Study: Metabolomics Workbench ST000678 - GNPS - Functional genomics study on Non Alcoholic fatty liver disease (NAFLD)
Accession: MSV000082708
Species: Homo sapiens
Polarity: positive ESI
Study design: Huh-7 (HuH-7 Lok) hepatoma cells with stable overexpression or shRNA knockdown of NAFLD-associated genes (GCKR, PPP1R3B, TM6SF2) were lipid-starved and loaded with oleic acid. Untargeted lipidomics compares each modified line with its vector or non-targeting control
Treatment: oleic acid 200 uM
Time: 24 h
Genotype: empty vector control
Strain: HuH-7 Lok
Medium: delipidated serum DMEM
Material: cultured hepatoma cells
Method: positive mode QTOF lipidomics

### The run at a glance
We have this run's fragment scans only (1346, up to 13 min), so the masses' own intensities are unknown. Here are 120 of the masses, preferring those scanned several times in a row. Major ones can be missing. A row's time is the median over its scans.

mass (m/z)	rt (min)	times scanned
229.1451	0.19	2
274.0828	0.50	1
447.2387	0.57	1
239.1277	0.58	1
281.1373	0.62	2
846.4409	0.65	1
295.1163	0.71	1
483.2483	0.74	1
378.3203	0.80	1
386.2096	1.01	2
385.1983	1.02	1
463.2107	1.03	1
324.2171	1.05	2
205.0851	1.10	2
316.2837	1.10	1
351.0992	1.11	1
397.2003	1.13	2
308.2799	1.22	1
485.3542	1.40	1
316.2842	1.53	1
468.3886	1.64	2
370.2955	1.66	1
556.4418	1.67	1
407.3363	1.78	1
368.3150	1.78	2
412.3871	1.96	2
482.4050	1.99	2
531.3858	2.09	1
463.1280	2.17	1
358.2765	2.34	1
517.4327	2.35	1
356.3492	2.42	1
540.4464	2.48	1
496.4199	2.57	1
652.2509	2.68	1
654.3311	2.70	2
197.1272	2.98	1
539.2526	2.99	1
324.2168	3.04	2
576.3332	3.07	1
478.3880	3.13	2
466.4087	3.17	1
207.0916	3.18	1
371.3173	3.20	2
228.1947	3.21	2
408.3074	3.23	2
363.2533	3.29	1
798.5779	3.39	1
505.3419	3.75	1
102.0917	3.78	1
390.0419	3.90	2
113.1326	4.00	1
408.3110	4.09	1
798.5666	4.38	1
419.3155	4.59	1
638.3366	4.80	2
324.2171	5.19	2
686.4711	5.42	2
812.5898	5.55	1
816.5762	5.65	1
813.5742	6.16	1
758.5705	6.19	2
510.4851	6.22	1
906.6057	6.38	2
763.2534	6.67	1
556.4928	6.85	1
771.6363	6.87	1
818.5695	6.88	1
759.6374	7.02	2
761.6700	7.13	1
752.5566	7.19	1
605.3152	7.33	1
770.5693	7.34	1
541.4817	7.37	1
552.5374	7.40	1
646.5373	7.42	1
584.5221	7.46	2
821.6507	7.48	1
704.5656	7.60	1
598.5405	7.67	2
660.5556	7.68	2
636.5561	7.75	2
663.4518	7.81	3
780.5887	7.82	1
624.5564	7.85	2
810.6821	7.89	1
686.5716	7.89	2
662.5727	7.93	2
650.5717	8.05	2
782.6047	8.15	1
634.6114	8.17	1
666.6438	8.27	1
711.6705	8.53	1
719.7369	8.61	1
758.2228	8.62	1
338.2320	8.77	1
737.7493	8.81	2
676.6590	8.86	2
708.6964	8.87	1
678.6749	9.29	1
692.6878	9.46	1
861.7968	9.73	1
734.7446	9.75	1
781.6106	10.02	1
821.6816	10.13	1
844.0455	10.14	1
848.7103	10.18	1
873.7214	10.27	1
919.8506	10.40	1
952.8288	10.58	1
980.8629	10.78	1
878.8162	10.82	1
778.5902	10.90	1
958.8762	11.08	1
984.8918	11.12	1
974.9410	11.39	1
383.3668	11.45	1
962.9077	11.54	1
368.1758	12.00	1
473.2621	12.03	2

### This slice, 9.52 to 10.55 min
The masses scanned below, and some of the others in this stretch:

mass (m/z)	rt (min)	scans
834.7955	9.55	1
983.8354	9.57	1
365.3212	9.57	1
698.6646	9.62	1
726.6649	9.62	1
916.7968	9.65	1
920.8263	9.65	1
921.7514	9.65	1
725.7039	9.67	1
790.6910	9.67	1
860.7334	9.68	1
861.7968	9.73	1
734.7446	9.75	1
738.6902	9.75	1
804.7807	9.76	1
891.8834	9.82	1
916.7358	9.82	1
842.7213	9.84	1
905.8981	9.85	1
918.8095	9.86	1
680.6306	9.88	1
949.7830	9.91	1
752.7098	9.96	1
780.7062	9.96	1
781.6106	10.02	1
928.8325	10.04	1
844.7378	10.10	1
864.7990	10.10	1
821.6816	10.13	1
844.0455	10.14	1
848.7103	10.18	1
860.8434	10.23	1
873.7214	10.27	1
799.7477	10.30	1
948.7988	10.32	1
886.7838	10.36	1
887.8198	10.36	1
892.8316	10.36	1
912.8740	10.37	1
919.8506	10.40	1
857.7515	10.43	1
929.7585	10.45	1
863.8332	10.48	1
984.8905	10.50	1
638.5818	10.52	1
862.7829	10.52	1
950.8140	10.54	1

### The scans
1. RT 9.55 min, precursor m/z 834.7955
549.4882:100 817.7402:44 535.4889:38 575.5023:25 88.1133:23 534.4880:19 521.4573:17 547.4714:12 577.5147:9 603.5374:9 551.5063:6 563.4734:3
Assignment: Ion formula probably C53H104NO5+. This scan alone may not settle the call.

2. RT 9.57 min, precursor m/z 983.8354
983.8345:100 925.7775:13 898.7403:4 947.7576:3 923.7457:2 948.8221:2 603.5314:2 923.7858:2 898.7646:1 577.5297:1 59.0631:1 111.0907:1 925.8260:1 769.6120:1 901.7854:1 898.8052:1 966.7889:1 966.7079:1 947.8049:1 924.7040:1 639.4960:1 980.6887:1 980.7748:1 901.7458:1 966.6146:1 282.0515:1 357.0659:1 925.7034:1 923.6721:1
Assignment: Ion formula probably C61H111N2O7+. Another ion of the same compound would help confirm this.
Fragment ions: m/z 111.0907 C6H11N2+; m/z 769.6120 C47H81N2O6+; m/z 898.7403 C55H98N2O7+•; m/z 898.7646 C60H100NO4+; m/z 901.7854 C57H105O7+ (C4H6N2 lost); m/z 923.7858 C58H103N2O6+ (C3H8O lost); m/z 925.7775 C59H105O7+ (C2H6N2 lost); m/z 948.8221 C61H108N2O5+•; m/z 983.8345 precursor

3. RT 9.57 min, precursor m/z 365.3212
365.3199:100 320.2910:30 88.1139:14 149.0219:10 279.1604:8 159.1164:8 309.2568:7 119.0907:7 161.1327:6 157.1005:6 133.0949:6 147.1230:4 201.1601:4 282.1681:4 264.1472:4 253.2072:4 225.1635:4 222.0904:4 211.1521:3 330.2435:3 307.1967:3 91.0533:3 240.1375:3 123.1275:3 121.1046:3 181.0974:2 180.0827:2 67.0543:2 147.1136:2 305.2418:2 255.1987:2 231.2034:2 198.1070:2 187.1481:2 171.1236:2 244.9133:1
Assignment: Small ions: 161.1327 C12H17+, 159.1164 C12H15+, 157.1005 C12H13+, 147.1230 C5H15N4O+, 67.0543 C5H7+.

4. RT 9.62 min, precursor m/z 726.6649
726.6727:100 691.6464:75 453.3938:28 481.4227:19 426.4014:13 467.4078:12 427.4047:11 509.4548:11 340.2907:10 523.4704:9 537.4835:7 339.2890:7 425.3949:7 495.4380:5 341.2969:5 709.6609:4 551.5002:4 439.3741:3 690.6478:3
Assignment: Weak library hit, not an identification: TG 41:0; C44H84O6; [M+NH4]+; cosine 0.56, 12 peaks.

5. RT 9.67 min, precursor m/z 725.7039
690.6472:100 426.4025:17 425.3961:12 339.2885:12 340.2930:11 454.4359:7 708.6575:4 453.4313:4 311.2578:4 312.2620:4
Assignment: Ranked ion formulas (unconfirmed): C46H93O5+, score 0.33.

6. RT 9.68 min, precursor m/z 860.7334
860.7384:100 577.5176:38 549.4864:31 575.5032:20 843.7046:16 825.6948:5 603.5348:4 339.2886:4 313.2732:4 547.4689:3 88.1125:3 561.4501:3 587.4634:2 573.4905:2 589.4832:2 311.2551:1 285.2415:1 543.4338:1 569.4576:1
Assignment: Ion formula probably C53H98NO7+.
Fragment ions: m/z 313.2732 C19H37O3+; m/z 339.2886 C21H39O3+; m/z 547.4689 C35H63O4+; m/z 549.4864 C35H65O4+; m/z 561.4501 C35H61O5+; m/z 573.4905 C37H65O4+; m/z 575.5032 C37H67O4+; m/z 577.5176 C37H69O4+; m/z 587.4634 C37H63O5+; m/z 589.4832 C37H65O5+; m/z 603.5348 C39H71O4+; m/z 825.6948 C53H93O6+ (H2O + NH3 lost); m/z 843.7046 C53H95O7+ (NH3 lost); m/z 860.7384 precursor

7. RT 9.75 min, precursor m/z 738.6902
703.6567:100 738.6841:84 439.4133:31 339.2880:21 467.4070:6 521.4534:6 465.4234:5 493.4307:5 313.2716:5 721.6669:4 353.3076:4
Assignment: Mass differences fit H2O + NH3 to 703.6567. Ranked ion formulas (unconfirmed): C45H92N3O2S+, score 0.10.

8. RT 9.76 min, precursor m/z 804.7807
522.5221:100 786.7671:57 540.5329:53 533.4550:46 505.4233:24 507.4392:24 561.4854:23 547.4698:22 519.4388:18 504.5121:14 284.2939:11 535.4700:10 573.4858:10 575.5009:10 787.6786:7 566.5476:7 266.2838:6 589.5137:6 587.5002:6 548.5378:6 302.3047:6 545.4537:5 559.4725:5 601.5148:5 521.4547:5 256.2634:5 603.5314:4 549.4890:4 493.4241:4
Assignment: Ion formula probably C52H102NO4+.
Candidates for C52H101NO4 [M+H]+, with the chance of each: CCCCCCCCC=CCCCCCCCC(=O)OCC(NC(=O)CCCCCCCCCCCCCCC)C(O)CCCCCCCCCCCCCCC (in silico): 0.14; other: 0.86
Fragment ions: m/z 256.2634 C16H34NO+; m/z 266.2838 C18H36N+; m/z 284.2939 C18H38NO+; m/z 302.3047 C18H40NO2+; m/z 504.5121 C34H66NO+; m/z 507.4392 C32H59O4+; m/z 521.4547 C33H61O4+; m/z 522.5221 C34H68NO2+; m/z 535.4700 C34H63O4+; m/z 540.5329 C34H70NO3+; m/z 548.5378 C36H70NO2+; m/z 566.5476 C36H72NO3+; m/z 786.7671 C52H100NO3+ (H2O lost)

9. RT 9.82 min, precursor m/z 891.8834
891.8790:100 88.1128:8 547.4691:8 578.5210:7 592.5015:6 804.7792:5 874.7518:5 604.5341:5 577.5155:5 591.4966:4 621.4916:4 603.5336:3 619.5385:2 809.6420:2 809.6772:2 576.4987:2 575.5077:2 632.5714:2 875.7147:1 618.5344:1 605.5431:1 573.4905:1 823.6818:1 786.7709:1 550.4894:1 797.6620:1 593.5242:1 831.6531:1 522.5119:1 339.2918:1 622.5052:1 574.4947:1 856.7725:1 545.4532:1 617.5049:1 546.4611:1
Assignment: Small ions: 88.1128 C5H14N+.

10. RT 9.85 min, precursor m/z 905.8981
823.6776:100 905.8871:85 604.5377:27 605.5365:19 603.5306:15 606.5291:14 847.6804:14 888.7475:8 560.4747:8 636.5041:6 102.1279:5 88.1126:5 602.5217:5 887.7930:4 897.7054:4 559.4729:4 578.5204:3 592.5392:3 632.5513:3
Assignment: Small ions: 102.1279 C6H16N+, 88.1126 C5H14N+.

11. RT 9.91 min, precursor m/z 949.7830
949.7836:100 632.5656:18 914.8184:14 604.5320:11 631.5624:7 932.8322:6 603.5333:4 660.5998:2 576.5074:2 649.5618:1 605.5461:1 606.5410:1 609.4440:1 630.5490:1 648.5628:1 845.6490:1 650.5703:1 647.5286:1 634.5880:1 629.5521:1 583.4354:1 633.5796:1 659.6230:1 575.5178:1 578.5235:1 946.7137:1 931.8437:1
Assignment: Composition C59H106NaO7+; not identified further. Another ion of the same compound would help confirm this.

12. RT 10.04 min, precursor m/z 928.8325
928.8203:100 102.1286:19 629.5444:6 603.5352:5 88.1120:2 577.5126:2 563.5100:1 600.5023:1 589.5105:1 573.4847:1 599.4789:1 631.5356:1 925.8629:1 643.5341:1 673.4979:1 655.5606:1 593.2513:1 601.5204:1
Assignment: Ion formula probably C59H110NO6+. This spectrum alone may not be enough to confirm it.
Fragment ions: m/z 573.4847 C37H65O4+; m/z 603.5352 C39H71O4+; m/z 928.8203 precursor

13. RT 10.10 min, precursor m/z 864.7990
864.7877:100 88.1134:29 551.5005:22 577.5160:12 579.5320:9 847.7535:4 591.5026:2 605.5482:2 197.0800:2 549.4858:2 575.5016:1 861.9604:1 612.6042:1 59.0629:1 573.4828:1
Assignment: Composition C54H106NO6+; not identified further. Likely class: Glycerolipids.
Fragment ions: m/z 197.0800 C10H13O4+; m/z 549.4858 C35H65O4+; m/z 551.5005 C35H67O4+; m/z 577.5160 C37H69O4+; m/z 579.5320 C37H71O4+; m/z 605.5482 C39H73O4+

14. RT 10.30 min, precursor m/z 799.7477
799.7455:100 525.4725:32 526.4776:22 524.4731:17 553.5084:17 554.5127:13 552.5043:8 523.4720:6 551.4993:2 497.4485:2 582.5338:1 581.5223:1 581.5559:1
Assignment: Ion formula probably C48H99N2O6+. Another ion of the same compound would help confirm this.
Fragment ions: m/z 554.5127 C34H68NO4+; m/z 799.7455 precursor

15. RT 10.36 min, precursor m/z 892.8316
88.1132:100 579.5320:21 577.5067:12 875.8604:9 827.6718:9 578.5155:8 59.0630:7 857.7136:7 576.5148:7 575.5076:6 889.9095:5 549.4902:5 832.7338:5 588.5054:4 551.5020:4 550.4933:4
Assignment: Ion formula probably C56H110NO6+. This scan alone may not settle the call.

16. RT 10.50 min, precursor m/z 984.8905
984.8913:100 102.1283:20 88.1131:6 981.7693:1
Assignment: Ion formula probably C63H118NO6+. This scan alone may not settle the call.

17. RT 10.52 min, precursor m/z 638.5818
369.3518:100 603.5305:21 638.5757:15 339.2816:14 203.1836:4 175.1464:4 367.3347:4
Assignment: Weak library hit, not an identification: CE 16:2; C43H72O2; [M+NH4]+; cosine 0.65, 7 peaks.

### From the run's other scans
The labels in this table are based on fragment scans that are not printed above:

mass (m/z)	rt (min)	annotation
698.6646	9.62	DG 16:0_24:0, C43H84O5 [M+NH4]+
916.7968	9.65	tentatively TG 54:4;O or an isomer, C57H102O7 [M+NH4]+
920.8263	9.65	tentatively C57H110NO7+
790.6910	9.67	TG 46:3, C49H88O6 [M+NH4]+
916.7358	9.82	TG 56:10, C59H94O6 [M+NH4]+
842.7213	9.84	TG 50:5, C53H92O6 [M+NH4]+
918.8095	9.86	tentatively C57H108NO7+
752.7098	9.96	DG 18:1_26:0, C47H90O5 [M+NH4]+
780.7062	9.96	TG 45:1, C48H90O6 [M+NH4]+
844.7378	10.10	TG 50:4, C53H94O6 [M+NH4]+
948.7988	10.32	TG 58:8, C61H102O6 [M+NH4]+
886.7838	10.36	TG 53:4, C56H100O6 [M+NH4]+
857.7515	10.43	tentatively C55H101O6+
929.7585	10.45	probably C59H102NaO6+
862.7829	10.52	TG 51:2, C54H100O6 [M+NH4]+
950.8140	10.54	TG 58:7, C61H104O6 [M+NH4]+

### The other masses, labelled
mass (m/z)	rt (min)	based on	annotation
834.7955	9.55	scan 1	tentatively C53H104NO5+
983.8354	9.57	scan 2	tentatively C61H111N2O7+
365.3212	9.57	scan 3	no label
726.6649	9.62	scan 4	no label
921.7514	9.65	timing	probably [M+Na]+ of the molecule that gives 916.7968 (tentatively TG 54:4;O or an isomer)
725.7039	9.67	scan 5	no label
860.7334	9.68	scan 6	tentatively C53H98NO7+
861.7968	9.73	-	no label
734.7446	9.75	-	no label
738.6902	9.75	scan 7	no label
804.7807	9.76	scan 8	tentatively C52H102NO4+
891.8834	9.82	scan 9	no label
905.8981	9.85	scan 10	no label
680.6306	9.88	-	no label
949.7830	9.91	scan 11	probably C59H106NaO7+
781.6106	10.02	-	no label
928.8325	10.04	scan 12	tentatively C59H110NO6+
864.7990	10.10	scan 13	C54H106NO6+
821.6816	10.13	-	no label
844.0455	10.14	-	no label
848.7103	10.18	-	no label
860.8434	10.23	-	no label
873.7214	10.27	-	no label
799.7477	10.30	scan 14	tentatively C48H99N2O6+
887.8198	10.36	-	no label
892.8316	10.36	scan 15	tentatively C56H110NO6+
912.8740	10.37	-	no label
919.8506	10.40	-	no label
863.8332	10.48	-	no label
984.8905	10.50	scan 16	tentatively C63H118NO6+
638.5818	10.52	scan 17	no label

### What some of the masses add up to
- At 9.65 min, 2 masses probably come from one molecule, tentatively TG 54:4;O or an isomer (C57H102O7): 916.7968 [M+NH4]+ and 921.7514 [M+Na]+.